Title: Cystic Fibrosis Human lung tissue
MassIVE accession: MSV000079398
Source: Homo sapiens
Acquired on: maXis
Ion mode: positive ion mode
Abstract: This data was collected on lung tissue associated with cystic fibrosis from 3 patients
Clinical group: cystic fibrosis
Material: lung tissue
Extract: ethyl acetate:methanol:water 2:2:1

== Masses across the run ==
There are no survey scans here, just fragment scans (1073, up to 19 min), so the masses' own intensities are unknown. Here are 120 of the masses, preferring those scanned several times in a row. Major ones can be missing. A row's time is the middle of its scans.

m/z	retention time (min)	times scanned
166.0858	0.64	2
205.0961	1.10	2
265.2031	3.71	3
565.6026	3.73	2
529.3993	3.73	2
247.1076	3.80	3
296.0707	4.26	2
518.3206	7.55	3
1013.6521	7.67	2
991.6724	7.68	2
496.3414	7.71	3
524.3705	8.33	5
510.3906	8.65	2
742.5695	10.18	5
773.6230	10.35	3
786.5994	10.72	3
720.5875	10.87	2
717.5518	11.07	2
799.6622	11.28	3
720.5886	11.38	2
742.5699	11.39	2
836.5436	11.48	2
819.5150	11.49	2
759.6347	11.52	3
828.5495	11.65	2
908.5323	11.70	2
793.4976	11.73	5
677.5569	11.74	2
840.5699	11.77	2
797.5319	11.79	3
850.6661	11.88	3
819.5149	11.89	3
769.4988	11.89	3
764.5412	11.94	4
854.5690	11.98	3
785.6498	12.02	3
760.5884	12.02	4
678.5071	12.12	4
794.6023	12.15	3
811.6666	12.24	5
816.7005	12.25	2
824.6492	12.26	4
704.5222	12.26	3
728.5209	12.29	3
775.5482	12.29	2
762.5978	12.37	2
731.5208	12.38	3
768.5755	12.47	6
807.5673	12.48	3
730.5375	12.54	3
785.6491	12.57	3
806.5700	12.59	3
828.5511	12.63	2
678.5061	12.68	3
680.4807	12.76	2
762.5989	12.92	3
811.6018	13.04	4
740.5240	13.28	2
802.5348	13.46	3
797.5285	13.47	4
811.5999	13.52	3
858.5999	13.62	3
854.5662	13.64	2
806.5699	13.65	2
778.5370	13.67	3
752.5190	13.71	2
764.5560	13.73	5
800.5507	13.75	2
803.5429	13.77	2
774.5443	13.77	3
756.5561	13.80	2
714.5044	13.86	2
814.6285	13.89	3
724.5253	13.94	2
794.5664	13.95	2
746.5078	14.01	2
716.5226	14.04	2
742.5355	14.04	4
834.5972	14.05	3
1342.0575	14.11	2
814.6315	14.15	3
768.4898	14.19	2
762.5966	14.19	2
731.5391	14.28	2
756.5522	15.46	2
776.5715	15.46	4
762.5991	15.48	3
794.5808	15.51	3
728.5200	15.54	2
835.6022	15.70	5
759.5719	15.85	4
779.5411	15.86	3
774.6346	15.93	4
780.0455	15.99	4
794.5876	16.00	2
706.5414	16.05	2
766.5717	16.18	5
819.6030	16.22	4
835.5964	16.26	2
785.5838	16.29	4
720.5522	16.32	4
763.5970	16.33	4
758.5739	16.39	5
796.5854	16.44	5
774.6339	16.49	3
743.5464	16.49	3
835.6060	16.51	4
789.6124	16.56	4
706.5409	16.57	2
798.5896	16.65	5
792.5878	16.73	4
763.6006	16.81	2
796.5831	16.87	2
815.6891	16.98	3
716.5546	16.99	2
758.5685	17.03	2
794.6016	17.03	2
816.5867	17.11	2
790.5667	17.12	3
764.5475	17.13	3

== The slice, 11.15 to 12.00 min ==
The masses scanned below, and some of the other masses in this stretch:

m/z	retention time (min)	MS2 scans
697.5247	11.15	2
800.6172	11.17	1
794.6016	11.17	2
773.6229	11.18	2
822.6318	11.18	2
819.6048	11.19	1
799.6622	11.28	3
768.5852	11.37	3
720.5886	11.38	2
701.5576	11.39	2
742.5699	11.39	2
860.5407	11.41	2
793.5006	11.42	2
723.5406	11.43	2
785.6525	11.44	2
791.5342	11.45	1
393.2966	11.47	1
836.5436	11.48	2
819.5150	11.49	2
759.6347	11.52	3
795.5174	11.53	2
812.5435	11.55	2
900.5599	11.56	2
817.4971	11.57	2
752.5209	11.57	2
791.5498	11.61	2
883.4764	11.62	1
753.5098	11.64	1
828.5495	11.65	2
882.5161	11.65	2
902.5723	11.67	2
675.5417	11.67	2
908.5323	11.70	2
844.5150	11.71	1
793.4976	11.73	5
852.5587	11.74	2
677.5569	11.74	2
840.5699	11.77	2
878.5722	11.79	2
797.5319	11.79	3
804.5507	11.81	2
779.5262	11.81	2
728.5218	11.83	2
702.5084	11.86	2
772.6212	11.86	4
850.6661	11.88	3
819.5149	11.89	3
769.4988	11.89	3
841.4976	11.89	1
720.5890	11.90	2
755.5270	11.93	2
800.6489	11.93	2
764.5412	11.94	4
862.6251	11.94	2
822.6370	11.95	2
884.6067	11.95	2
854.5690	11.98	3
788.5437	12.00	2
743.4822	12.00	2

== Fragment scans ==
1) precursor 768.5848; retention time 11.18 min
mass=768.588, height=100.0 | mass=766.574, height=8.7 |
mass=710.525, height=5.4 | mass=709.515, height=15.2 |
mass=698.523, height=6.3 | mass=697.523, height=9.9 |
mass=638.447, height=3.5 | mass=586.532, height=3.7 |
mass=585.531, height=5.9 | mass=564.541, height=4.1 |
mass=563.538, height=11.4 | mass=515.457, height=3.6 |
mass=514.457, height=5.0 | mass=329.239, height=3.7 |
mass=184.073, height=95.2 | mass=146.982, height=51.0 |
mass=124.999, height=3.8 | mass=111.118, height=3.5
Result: Ion formula probably C44H83NO7P+. A better scan would help confirm this.
Peaks: 563.538 C37H71O3+; 697.523 C40H74O7P+ (C4H9N lost); 698.523 C43H73NO4P+; 709.515 C41H74O7P+ (C3H9N lost); 768.588 precursor

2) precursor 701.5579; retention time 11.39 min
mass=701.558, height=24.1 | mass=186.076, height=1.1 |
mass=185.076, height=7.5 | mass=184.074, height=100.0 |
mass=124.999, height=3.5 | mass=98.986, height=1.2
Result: SM 34:2;O2, C39H77N2O6P, [M+H]+; sphingomyelin by its class-specific fragments.

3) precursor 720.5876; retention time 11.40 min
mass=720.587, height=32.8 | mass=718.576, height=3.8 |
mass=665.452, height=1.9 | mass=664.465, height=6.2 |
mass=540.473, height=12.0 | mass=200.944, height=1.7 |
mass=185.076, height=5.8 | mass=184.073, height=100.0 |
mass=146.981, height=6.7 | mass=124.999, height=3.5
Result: Probably PC O-32:0, C40H82NO7P, as [M+H]+.

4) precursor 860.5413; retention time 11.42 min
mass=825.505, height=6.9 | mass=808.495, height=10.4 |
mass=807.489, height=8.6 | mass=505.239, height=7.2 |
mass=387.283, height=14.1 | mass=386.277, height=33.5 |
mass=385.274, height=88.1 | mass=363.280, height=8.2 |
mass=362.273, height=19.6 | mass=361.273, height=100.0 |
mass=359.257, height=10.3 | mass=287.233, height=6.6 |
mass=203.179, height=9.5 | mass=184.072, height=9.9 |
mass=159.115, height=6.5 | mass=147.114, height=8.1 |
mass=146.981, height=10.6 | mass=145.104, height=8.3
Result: Ion formula probably C48H79NO10P+.
Peaks: 203.179 C15H23+; 359.257 C23H35O3+; 361.273 C23H37O3+; 807.489 C48H72O8P+ (2 H2O + NH3 lost); 808.495 C47H71NO8P+; 825.505 C48H74O9P+ (H2O + NH3 lost)

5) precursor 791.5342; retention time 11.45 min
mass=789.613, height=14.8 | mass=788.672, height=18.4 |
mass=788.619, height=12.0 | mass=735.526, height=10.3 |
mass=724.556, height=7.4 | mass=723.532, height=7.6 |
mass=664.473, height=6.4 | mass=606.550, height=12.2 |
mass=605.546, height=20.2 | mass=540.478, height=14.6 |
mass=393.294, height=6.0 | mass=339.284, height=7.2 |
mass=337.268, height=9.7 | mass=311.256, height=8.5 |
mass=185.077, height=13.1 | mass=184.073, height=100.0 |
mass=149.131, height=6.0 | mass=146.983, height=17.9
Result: A weak lead: PC 36:8, C44H72NO8P, [M+NH4]+.
Peaks: 149.131 C11H17+; 311.256 C19H35O3+; 540.478 C36H62NO2+; 735.526 C43H76O7P+ (CN2O lost)

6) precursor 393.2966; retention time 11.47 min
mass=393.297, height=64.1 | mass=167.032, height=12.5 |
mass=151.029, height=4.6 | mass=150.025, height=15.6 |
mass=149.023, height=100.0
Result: C22H42NaO4+; most likely C22H42O4 as [M+Na]+. No structure assigned.

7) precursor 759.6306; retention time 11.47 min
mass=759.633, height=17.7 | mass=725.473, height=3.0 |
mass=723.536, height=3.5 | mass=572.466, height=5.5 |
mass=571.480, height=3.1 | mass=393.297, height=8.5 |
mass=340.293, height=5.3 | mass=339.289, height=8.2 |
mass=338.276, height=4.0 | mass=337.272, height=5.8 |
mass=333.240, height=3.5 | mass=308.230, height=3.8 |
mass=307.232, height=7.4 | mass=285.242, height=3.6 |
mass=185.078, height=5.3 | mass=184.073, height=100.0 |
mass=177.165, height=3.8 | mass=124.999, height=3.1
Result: C43H88N2O6P+; most likely C43H87N2O6P as [M+H]+. No structure assigned.

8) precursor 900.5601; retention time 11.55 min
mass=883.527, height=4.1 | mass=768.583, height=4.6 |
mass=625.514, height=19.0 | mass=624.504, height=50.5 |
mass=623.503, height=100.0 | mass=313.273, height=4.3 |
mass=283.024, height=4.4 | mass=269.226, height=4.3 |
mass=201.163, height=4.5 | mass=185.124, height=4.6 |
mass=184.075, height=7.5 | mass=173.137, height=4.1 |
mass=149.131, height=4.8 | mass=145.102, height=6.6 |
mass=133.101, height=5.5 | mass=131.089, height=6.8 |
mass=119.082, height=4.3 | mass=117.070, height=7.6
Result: Ion formula probably C47H83NO13P+.
Peaks: 117.070 C9H9+; 133.101 C10H13+; 145.102 C11H13+; 149.131 C11H17+; 201.163 C15H21+; 269.226 C20H29+; 313.273 C19H37O3+; 768.583 C44H83NO7P+ (C3O6 lost); 883.527 C47H80O13P+ (NH3 lost)

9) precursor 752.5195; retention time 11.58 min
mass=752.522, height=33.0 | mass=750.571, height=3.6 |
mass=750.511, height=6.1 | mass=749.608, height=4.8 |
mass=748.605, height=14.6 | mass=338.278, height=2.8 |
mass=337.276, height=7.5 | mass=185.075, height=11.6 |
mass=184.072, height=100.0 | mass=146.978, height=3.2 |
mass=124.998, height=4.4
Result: C42H75NO8P+; most likely C42H74NO8P as [M+H]+. No structure assigned. A better scan would help confirm this.

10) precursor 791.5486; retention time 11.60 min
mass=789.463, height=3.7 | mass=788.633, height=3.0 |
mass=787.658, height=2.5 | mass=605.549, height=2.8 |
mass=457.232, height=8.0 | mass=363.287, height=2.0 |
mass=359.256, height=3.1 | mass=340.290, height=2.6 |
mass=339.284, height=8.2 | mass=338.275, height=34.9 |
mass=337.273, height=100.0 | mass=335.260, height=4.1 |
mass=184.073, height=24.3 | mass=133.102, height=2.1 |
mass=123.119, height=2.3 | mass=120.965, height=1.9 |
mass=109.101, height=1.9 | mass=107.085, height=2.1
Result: Ion formula probably C44H81NaO8P+. Another ion of the same compound would help confirm this.
Peaks: 335.260 C21H35O3+

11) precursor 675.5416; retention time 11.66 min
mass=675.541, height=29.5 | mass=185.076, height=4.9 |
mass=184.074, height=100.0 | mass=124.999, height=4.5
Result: C37H76N2O6P+; most likely C37H75N2O6P as [M+H]+. No structure assigned. Class: Sphingolipids.

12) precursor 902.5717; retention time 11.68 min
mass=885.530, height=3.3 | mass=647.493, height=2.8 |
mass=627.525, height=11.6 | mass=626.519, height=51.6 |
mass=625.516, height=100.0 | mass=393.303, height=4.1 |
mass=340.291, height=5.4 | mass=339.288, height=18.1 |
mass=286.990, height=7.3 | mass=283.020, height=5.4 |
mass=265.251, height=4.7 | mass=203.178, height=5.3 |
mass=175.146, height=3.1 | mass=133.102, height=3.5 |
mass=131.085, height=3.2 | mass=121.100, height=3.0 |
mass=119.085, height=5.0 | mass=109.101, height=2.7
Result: [M+NH4]+ of PI 38:5, C47H81O13P (rule-based lipid annotation). Only the total of carbons and double bonds is known.
Peaks: 119.085 C9H11+; 203.178 C15H23+; 265.251 C18H33O+; 283.020 C8H12O9P+; 339.288 C21H39O3+

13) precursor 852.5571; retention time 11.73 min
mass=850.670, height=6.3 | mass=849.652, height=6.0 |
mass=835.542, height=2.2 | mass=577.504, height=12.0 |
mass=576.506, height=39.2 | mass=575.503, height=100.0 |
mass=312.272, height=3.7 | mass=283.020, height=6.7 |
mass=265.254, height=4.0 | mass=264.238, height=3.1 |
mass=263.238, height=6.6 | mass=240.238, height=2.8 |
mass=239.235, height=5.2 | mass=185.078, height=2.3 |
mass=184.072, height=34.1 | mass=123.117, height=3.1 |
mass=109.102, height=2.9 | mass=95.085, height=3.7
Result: Ion formula probably C43H83NO13P+.
Peaks: 239.235 C16H31O+; 263.238 C18H31O+; 265.254 C18H33O+; 283.020 C8H12O9P+; 575.503 C37H67O4+

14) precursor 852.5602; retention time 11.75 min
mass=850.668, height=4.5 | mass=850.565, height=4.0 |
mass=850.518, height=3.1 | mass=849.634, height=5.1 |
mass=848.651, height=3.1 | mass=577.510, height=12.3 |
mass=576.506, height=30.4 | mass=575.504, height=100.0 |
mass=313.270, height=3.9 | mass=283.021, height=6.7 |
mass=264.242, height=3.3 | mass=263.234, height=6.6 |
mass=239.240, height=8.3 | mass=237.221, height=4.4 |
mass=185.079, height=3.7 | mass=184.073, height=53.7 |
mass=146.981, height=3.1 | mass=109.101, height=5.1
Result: Ion formula probably C43H83NO13P+.
Peaks: 109.101 C8H13+; 237.221 C16H29O+; 263.234 C18H31O+; 283.021 C8H12O9P+; 575.504 C37H67O4+

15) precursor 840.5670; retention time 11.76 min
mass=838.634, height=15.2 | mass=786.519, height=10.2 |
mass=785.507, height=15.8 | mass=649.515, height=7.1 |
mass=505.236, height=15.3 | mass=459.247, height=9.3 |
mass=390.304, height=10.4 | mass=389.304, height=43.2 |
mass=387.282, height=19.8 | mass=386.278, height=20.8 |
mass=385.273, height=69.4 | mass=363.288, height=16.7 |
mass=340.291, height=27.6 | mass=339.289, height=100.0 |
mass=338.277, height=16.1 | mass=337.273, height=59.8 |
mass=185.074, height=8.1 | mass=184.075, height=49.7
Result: C46H83NO10P+; most likely C46H82NO10P as [M+H]+. No structure assigned. Class: Glycerophospholipids.
Peaks: 337.273 C21H37O3+; 339.289 C21H39O3+; 363.288 C23H39O3+; 389.304 C25H41O3+

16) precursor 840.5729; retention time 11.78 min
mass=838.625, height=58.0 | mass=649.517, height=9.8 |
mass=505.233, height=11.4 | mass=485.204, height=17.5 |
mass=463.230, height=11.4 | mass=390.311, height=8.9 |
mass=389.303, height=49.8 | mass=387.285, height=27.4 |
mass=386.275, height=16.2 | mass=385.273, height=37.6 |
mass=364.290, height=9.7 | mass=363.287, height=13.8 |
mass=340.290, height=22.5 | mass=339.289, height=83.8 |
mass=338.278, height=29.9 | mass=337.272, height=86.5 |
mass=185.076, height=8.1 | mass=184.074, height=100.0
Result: C46H83NO10P+; most likely C46H82NO10P as [M+H]+. No structure assigned. Class: Glycerophospholipids.
Peaks: 337.272 C21H37O3+; 339.289 C21H39O3+; 363.287 C23H39O3+; 387.285 C25H39O3+; 389.303 C25H41O3+; 390.311 C21H45NO3P+

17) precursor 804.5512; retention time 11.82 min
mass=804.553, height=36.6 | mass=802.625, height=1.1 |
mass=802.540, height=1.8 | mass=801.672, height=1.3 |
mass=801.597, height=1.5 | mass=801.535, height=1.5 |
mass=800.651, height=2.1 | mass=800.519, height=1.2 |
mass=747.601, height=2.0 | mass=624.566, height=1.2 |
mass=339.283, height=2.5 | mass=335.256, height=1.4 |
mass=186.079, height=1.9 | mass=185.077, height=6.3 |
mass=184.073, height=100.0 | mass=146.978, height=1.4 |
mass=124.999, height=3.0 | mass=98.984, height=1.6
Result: phosphatidylcholine; PC 38:7; C46H78NO8P; [M+H]+. Only the total of carbons and double bonds is known.

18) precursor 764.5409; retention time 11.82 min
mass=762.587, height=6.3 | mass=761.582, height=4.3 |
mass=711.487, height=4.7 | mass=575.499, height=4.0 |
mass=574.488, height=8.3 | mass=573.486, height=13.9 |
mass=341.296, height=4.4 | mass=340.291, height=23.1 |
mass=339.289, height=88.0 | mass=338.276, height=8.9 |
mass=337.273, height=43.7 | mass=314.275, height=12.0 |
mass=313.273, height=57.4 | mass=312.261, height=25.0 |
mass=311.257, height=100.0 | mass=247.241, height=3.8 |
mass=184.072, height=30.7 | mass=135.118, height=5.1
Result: Ion formula probably C40H79NO10P+. Class: Glycerophospholipids.
Peaks: 135.118 C10H15+; 311.257 C19H35O3+; 313.273 C19H37O3+; 337.273 C21H37O3+; 339.289 C21H39O3+; 573.486 C37H65O4+

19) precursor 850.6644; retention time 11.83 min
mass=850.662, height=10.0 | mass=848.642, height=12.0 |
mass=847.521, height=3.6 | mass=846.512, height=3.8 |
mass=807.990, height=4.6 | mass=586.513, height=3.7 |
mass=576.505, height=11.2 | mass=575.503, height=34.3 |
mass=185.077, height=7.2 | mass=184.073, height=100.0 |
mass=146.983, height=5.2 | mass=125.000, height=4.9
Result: C50H93NO7P+; most likely C50H92NO7P as [M+H]+. No structure assigned.
Peaks: 575.503 C37H67O4+; 850.662 precursor

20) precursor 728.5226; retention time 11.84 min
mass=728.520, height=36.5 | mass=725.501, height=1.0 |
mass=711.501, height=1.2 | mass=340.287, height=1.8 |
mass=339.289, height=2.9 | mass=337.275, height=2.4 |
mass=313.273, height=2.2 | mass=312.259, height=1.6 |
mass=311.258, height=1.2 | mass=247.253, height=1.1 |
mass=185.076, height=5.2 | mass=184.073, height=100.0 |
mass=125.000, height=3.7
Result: phosphatidylcholine; PC 32:3; C40H74NO8P; [M+H]+.

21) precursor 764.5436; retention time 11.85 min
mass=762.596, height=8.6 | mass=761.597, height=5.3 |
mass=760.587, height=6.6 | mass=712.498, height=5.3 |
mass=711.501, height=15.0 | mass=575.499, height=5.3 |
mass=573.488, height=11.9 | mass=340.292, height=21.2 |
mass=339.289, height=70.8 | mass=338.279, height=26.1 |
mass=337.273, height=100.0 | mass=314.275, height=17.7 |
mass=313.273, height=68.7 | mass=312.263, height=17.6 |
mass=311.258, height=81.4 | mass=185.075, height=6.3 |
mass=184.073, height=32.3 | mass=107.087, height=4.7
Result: Ion formula probably C40H79NO10P+.
Peaks: 107.087 C8H11+; 311.258 C19H35O3+; 313.273 C19H37O3+; 337.273 C21H37O3+; 339.289 C21H39O3+; 573.488 C37H65O4+; 711.501 C40H72O8P+ (2 H2O + NH3 lost); 712.498 C39H71NO8P+

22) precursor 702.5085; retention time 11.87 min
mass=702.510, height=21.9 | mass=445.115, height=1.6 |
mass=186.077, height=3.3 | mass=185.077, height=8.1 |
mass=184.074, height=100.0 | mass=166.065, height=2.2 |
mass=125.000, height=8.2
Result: [M+H]+ of PC 30:2, C38H72NO8P (rule-based lipid annotation).

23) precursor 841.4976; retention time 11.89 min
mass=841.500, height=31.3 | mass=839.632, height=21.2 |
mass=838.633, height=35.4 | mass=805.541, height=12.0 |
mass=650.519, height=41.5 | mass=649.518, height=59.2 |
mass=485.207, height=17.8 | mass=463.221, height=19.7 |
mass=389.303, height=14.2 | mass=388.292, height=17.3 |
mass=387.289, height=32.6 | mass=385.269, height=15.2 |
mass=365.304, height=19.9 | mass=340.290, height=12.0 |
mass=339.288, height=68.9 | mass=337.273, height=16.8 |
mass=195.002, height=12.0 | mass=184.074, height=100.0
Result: Unknown.

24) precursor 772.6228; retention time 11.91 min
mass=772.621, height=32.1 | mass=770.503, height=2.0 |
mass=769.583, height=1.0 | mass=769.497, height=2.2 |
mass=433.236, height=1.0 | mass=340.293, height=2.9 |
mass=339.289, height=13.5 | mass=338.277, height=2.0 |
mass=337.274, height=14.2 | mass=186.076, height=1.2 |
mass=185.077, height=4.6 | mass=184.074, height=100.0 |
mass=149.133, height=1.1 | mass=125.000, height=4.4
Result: [M+H]+ of PC O-36:2, C44H86NO7P (rule-based lipid annotation). Only the total of carbons and double bonds is known.
Peaks: 337.274 C21H37O3+; 339.289 C21H39O3+; 772.621 precursor

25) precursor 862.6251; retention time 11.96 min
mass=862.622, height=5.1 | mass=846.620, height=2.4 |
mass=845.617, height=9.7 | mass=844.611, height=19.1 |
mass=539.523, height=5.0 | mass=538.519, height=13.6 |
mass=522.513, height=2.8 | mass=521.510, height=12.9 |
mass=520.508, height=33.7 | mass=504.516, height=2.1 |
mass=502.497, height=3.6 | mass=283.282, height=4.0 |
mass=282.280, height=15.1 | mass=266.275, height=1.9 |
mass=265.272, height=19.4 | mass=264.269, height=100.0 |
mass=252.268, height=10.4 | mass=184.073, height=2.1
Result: Lipid Hex2Cer 18:1;O2/16:0 (C46H87NO13, [M+H]+), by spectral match. Double-bond positions are not determined.
Peaks: 252.268 C17H34N+; 264.269 C18H34N+; 282.280 C18H36NO+; 502.497 C34H64NO+; 504.516 C34H66NO+; 520.508 C34H66NO2+; 538.519 C34H68NO3+; 844.611 C46H86NO12+ (H2O lost); 862.622 precursor

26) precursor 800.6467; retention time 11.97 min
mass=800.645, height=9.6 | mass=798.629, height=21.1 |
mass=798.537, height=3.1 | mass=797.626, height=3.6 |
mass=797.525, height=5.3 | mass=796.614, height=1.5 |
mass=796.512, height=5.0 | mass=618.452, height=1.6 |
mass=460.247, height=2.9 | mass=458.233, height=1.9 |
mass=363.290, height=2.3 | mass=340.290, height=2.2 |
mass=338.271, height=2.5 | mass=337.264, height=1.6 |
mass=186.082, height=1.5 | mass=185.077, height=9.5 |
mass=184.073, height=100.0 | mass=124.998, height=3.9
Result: A weak lead: PC O-38:2, C46H90NO7P, [M+H]+.

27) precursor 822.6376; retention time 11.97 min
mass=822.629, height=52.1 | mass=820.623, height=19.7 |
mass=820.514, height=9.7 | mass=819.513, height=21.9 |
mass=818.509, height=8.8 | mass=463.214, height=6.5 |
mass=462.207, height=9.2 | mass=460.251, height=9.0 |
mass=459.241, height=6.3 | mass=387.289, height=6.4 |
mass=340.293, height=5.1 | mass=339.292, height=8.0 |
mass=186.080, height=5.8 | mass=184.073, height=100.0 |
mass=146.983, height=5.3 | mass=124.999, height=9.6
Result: Appears at about the same time as scan 26, and the two masses fit one molecule, C46H90NO7P, as [M+H]+ there and [M+Na]+ here. That would make the ion C46H90NNaO7P+.

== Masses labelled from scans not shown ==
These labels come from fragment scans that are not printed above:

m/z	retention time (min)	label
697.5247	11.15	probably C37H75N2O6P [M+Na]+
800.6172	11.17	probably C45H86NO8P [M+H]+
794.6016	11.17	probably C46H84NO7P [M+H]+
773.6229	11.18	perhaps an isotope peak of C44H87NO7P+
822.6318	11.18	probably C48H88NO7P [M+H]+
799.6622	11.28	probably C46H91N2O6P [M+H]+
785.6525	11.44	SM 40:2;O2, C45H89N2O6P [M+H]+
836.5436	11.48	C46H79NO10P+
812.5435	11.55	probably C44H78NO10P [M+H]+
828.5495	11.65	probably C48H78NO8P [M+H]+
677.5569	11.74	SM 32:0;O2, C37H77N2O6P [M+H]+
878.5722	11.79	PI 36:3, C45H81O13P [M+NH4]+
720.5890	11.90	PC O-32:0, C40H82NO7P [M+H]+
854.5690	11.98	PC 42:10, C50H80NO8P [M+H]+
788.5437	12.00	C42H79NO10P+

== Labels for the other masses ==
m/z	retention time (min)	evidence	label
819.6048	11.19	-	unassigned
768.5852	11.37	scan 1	tentatively C44H83NO7P+
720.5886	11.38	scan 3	likely PC O-32:0, C40H82NO7P [M+H]+
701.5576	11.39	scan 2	SM 34:2;O2, C39H77N2O6P [M+H]+
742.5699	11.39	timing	probably [M+Na]+ of the molecule that gives 720.5886 (likely PC O-32:0)
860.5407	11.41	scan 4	tentatively C48H79NO10P+
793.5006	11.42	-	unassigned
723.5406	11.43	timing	probably [M+Na]+ of the molecule that gives 701.5576 (SM 34:2;O2)
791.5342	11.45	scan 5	tentatively PC 36:8, C44H72NO8P [M+NH4]+
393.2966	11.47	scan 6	probably C22H42O4 [M+Na]+
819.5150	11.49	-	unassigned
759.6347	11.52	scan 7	probably C43H87N2O6P [M+H]+
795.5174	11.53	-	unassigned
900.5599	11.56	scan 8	tentatively C47H83NO13P+
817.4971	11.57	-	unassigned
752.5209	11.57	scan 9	probably C42H74NO8P [M+H]+
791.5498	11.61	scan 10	tentatively C44H81NaO8P+
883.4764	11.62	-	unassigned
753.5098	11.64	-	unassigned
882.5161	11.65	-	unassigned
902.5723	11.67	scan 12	PI 38:5, C47H81O13P [M+NH4]+
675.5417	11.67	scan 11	probably C37H75N2O6P [M+H]+
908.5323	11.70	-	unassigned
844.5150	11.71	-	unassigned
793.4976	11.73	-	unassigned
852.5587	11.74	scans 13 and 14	tentatively C43H83NO13P+
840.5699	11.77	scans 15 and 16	probably C46H82NO10P [M+H]+
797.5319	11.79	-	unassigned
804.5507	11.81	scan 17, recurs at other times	PC 38:7, C46H78NO8P [M+H]+ (perhaps background, or a peak's tail)
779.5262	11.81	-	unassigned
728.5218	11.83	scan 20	PC 32:3, C40H74NO8P [M+H]+
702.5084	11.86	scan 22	PC 30:2, C38H72NO8P [M+H]+
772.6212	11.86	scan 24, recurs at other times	PC O-36:2, C44H86NO7P [M+H]+ (perhaps background, or a peak's tail)
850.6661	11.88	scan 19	probably C50H92NO7P [M+H]+
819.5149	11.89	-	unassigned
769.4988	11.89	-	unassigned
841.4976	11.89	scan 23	unassigned
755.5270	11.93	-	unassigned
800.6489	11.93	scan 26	tentatively PC O-38:2, C46H90NO7P [M+H]+
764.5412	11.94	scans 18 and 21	tentatively C40H79NO10P+
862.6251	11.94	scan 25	putatively Hex2Cer 18:1;O2/16:0, C46H87NO13 [M+H]+
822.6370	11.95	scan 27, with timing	probably [M+Na]+ of the molecule that gives 800.6489 (tentatively PC O-38:2)
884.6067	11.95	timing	probably [M+Na]+ of the molecule that gives 862.6251 (putatively Hex2Cer 18:1;O2/16:0)
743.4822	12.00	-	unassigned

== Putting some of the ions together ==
- At 11.38 min, 2 masses probably come from one molecule, likely PC O-32:0 (C40H82NO7P): 720.5886 [M+H]+ and 742.5699 [M+Na]+.
- At 11.39 min, 2 masses probably come from one molecule, SM 34:2;O2 (C39H77N2O6P): 701.5576 [M+H]+ and 723.5406 [M+Na]+.
- At 11.93 min, 2 masses probably come from one molecule, tentatively PC O-38:2 (C46H90NO7P): 800.6489 [M+H]+ and 822.6370 [M+Na]+.
- At 11.94 min, 2 masses probably come from one molecule, putatively Hex2Cer 18:1;O2/16:0 (C46H87NO13): 862.6251 [M+H]+ and 884.6067 [M+Na]+.